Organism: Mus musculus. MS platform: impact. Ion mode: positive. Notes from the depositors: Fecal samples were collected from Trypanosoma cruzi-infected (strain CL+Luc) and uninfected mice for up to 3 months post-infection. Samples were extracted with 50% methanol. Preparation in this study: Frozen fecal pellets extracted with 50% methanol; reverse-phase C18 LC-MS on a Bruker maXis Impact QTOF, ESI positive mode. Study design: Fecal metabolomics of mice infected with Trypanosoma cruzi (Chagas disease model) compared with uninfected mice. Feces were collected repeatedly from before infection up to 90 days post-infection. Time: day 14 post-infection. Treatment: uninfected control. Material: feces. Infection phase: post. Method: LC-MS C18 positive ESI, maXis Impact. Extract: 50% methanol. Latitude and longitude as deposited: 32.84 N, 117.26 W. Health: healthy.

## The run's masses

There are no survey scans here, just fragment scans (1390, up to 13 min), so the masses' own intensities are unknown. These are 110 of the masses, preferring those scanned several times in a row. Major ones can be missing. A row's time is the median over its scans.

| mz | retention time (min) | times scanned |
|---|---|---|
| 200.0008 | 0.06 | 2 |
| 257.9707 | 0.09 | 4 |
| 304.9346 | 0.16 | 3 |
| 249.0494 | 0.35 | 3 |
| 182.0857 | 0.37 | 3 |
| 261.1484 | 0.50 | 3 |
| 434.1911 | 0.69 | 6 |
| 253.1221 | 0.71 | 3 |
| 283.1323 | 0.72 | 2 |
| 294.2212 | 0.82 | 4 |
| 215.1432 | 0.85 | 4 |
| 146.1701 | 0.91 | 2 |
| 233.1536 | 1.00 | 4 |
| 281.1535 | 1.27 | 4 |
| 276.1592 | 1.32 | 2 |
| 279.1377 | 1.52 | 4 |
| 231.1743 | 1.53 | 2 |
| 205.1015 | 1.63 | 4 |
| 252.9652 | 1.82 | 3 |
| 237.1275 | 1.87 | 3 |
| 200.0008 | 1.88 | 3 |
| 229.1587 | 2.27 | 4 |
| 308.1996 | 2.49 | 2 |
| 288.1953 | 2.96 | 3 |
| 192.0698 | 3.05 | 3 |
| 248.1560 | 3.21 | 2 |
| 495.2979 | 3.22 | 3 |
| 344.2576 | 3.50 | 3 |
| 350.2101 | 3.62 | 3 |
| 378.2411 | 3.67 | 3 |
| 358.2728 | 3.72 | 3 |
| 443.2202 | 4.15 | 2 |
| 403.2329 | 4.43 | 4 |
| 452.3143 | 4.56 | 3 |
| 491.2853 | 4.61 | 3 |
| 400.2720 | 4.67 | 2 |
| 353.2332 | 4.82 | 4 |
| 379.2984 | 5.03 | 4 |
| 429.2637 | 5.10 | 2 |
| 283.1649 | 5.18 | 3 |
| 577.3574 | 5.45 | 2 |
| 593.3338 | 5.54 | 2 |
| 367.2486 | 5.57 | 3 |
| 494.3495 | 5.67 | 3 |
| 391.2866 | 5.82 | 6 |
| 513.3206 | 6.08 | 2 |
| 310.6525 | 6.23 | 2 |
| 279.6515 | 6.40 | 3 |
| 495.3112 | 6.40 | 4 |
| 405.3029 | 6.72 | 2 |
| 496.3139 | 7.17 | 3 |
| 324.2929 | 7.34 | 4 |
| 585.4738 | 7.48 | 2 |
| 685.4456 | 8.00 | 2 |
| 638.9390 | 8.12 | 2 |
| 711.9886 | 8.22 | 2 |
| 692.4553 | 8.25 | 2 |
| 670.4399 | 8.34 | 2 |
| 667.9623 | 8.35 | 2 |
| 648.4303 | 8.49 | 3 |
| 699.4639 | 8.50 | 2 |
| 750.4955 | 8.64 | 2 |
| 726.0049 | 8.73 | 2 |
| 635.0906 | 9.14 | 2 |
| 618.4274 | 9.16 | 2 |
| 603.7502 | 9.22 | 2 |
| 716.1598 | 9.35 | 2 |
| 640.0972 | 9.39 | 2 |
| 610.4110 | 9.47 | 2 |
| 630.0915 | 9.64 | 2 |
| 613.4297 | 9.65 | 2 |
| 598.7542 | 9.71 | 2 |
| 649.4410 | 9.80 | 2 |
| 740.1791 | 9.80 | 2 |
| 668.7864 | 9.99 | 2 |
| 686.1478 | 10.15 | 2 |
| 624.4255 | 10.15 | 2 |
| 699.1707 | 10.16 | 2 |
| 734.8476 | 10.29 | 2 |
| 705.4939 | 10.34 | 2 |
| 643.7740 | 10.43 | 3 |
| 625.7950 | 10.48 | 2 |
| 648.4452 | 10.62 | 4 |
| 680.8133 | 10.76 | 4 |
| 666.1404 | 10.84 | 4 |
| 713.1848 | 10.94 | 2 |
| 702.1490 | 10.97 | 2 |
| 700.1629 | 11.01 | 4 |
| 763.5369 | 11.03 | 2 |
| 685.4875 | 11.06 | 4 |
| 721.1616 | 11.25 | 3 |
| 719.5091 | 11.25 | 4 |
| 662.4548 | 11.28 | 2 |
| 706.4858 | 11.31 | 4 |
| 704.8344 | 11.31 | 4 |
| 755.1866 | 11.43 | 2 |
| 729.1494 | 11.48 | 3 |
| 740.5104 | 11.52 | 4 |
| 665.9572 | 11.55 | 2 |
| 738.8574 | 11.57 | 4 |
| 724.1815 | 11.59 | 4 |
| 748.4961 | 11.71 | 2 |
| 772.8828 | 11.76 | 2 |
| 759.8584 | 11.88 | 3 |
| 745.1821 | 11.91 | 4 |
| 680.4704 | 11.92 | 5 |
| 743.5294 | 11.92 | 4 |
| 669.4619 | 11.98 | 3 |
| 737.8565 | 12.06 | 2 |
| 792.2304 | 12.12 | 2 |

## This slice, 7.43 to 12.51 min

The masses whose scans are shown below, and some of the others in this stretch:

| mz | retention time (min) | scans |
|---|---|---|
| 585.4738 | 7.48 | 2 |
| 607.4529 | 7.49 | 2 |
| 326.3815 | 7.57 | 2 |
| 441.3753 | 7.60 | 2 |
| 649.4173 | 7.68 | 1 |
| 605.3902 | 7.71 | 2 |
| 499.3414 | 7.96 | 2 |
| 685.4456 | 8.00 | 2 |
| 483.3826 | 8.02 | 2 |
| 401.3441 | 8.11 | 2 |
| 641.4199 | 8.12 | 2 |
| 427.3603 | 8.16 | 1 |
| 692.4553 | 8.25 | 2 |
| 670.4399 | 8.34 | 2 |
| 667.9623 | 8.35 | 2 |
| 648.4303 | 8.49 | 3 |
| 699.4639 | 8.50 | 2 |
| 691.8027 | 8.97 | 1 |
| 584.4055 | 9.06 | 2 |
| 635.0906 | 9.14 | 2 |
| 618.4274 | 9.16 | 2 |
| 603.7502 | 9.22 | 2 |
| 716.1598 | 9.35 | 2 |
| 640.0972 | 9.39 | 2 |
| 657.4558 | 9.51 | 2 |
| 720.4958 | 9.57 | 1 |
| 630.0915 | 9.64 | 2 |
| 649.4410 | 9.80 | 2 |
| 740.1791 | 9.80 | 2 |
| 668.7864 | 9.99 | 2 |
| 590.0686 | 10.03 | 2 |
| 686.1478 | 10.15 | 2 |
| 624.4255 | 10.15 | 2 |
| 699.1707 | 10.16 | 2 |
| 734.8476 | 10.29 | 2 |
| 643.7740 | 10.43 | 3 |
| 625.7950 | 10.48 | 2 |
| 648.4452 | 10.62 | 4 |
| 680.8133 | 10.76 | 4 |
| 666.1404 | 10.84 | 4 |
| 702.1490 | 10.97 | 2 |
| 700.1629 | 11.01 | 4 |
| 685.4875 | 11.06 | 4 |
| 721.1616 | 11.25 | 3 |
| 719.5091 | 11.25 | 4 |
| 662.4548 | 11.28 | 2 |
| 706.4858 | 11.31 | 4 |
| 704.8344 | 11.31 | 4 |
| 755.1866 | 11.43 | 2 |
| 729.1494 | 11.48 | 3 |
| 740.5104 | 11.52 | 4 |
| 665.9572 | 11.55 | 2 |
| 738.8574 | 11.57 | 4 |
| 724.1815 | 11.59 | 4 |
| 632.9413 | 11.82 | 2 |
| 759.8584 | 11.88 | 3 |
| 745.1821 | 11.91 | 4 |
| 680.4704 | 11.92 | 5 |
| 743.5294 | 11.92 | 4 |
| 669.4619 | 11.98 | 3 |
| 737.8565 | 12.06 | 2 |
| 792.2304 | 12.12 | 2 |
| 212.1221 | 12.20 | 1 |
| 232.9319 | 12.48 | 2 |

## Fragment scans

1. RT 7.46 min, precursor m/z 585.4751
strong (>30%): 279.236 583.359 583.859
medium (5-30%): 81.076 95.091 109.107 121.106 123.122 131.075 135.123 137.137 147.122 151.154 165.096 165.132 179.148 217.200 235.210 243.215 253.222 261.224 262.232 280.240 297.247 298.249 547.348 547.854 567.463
Best ion formula, uncertain: C34H65O7+. A better scan would help confirm this.

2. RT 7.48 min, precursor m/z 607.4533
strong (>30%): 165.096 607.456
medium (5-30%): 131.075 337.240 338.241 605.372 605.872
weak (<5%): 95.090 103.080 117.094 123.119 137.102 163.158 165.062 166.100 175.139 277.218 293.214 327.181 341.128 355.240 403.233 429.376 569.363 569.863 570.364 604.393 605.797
Best ion formula, uncertain: C34H64NaO7+. A better scan would help confirm this.

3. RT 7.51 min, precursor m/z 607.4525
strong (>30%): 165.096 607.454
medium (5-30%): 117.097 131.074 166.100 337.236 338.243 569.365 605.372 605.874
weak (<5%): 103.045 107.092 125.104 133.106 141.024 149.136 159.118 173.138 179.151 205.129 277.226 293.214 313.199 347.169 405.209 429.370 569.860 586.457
Best ion formula, uncertain: C34H64NaO7+. A better scan would help confirm this.

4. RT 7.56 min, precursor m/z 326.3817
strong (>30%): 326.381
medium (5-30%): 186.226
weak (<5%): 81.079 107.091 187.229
The ion is C22H48N+. A better scan would help confirm this.

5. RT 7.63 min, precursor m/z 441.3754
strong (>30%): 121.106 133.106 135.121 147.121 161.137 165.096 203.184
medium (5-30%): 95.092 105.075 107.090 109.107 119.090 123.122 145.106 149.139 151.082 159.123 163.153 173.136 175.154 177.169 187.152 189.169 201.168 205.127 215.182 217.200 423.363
Best ion formula, uncertain: C30H49O2+. Much of the strong signal is not assigned to this ion.

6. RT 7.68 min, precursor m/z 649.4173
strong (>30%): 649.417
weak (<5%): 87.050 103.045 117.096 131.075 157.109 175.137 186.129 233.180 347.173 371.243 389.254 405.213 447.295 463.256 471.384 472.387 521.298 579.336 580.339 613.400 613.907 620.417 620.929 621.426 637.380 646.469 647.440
Precursor loses CO to 621.426, 2 H2O to 613.400.

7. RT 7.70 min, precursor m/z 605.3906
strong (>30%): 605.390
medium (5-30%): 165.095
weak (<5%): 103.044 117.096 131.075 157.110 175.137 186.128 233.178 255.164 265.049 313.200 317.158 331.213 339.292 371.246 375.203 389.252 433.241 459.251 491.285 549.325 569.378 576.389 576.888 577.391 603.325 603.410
Precursor loses C4H8 to 549.325.

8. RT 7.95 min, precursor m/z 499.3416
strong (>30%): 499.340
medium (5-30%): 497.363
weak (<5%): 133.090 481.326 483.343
Best ion formula, uncertain: C29H48NaO5+. A better scan would help confirm this.

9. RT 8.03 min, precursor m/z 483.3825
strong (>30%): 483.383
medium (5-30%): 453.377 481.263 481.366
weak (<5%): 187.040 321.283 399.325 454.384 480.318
Best ion formula, uncertain: C30H52NaO3+. A better scan would help confirm this.

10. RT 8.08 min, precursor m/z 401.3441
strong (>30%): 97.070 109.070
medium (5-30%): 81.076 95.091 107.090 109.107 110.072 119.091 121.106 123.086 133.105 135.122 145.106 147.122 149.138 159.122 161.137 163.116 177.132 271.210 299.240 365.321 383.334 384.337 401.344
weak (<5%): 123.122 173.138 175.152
Likely formula C27H44O2 ([M+H]+, ion C27H45O2+). Much of the strong signal is not assigned to this ion.

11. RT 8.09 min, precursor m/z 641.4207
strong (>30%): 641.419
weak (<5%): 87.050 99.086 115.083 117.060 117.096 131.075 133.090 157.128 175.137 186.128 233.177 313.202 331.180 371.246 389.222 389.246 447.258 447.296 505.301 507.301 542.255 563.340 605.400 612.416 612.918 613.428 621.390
Precursor loses CO to 613.428, 2 H2O to 605.400.

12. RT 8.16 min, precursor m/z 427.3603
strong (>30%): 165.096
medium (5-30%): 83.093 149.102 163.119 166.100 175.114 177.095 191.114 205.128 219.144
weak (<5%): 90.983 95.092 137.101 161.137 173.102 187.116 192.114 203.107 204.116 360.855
Best ion formula, uncertain: C29H47O2+. A better scan would help confirm this. Much of the strong signal is not assigned to this ion.

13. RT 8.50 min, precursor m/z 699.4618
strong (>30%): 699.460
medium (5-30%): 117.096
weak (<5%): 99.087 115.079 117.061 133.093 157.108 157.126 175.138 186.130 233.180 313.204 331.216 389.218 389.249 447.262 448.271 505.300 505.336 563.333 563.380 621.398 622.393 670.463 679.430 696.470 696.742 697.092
No confident match or formula.

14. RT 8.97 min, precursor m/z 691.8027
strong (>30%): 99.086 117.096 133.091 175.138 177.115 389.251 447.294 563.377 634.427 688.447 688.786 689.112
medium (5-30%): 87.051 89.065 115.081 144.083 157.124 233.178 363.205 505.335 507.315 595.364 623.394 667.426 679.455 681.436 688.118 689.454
By mass alone: 157.124 C9H17O2+, 144.083 C10H10N+.

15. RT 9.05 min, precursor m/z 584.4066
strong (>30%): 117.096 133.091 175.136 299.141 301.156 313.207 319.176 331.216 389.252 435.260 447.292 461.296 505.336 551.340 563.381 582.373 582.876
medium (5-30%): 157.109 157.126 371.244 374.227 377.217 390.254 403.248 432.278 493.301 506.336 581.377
Best ion formula, uncertain: C28H58NO11+. This spectrum alone may not be enough to confirm it.

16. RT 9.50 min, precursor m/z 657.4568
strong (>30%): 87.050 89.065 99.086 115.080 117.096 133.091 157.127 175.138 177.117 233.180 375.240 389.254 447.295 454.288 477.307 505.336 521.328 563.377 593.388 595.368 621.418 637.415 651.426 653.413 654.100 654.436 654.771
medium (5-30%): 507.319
Best ion formula, uncertain: C34H66NaO10+. This spectrum alone may not be enough to confirm it. Much of the strong signal is not assigned to this ion.

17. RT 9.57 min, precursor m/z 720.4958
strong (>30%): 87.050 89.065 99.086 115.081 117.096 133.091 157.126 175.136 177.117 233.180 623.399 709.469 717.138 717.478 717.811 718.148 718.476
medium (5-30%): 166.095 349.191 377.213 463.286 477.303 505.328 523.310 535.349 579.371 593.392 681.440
Best ion formula, uncertain: C37H70NO12+. This spectrum alone may not be enough to confirm it.

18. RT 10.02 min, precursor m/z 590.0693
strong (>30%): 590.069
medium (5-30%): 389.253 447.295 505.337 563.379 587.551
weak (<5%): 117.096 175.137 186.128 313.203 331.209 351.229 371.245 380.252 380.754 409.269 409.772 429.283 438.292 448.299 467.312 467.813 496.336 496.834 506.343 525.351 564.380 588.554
Likely inorganic or metal-containing ion. A better scan would help confirm this. (p = 0.77)

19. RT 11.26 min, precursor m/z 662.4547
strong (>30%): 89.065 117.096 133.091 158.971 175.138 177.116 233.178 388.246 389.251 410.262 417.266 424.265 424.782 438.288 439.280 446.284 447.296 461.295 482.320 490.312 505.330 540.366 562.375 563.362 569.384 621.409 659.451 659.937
Best ion formula, uncertain: C34H64NO11+. This spectrum alone may not be enough to confirm it. (p = 0.54).
Fragment ions: 233.178 = C12H25O4+; 447.296 = C23H43O8+; 562.375 = C32H52NO7+; 563.362 = C32H51O8+

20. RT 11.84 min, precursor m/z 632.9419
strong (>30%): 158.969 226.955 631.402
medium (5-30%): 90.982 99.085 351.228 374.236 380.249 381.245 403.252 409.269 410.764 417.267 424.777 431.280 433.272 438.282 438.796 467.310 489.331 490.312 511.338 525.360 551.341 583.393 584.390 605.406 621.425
Likely inorganic or metal-containing ion. A better scan would help confirm this. (p = 0.61)

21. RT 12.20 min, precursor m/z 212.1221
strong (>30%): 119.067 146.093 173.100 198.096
Best ion formula, uncertain: C10H18N3S+. A better scan would help confirm this. Much of the strong signal is not assigned to this ion.

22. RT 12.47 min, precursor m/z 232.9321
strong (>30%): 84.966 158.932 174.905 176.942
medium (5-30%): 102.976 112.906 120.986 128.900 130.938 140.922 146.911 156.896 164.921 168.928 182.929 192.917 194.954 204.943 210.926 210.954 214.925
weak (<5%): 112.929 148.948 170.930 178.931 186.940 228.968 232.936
Likely inorganic or metal-containing ion. (p = 0.80)

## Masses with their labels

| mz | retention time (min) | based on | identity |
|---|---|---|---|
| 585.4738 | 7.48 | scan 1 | tentatively C34H65O7+ |
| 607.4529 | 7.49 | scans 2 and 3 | tentatively C34H64NaO7+ |
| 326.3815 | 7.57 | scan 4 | probably C22H48N+ |
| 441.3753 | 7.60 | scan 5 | tentatively C30H49O2+ (the spectrum may be mixed) |
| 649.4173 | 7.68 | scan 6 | no label |
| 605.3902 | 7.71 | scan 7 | no label |
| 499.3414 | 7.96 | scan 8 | tentatively C29H48NaO5+ |
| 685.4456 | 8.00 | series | probably an ethoxylated polymer, in a series with steps of C2H4O |
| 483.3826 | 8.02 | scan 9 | tentatively C30H52NaO3+ |
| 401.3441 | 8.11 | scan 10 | probably C27H44O2 [M+H]+ (the spectrum may be mixed) |
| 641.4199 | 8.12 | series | probably an ethoxylated polymer, in a series with steps of C2H4O |
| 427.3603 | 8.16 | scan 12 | tentatively C29H47O2+ (the spectrum may be mixed) |
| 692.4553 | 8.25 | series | probably an ethoxylated polymer, in a series with steps of C2H4O |
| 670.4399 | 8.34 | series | probably an ethoxylated polymer, in a series with steps of C2H4O |
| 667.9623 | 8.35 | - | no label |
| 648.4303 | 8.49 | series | probably an ethoxylated polymer, in a series with steps of C2H4O |
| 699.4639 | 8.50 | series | probably an ethoxylated polymer, in a series with steps of C2H4O |
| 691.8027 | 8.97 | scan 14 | no label |
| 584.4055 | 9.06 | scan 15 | tentatively C28H58NO11+ |
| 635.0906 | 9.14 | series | probably an ethoxylated polymer, in a series with steps of C2H4O |
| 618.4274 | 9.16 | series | probably an ethoxylated polymer, in a series with steps of C2H4O |
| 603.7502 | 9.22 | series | probably an ethoxylated polymer, in a series with steps of C2H4O |
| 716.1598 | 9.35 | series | probably an ethoxylated polymer, in a series with steps of C2H4O |
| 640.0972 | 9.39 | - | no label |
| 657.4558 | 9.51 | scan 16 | tentatively C34H66NaO10+ (the spectrum may be mixed), in a PEG-type series, so probably a contaminant |
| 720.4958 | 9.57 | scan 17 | tentatively C37H70NO12+ |
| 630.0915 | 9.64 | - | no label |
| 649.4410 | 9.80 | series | probably an ethoxylated polymer, in a series with steps of C2H4O |
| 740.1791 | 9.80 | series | probably an ethoxylated polymer, in a series with steps of C2H4O |
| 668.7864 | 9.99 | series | probably an ethoxylated polymer, in a series with steps of C2H4O |
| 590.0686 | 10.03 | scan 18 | probably an inorganic or metal-containing ion |
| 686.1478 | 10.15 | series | probably an ethoxylated polymer, in a series with steps of C2H4O |
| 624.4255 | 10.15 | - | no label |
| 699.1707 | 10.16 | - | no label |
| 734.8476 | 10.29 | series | probably an ethoxylated polymer, in a series with steps of C2H4O |
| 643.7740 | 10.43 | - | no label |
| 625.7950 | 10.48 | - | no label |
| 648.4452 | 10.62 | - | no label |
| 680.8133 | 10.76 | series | probably an ethoxylated polymer, in a series with steps of C2H4O |
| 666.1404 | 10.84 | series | probably an ethoxylated polymer, in a series with steps of C2H4O |
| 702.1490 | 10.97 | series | probably an ethoxylated polymer, in a series with steps of C2H4O |
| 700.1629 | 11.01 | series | probably an ethoxylated polymer, in a series with steps of C2H4O |
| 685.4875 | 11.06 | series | probably an ethoxylated polymer, in a series with steps of C2H4O |
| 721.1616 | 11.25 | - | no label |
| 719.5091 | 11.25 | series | probably an ethoxylated polymer, in a series with steps of C2H4O |
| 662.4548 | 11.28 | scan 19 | tentatively C34H64NO11+ |
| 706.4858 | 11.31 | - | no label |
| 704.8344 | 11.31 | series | probably an ethoxylated polymer, in a series with steps of C2H4O |
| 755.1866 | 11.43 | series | probably an ethoxylated polymer, in a series with steps of C2H4O |
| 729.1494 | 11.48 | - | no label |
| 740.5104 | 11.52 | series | probably an ethoxylated polymer, in a series with steps of C2H4O |
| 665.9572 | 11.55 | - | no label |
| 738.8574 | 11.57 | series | probably an ethoxylated polymer, in a series with steps of C2H4O |
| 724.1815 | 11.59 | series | probably an ethoxylated polymer, in a series with steps of C2H4O |
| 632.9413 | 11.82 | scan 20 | probably an inorganic or metal-containing ion |
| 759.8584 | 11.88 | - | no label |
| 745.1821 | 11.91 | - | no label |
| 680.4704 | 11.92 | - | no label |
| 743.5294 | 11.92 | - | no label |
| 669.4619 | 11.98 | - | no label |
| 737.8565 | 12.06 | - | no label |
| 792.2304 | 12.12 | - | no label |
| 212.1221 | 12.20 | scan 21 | tentatively C10H18N3S+ (the spectrum may be mixed) |
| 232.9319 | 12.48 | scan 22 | probably an inorganic or metal-containing ion |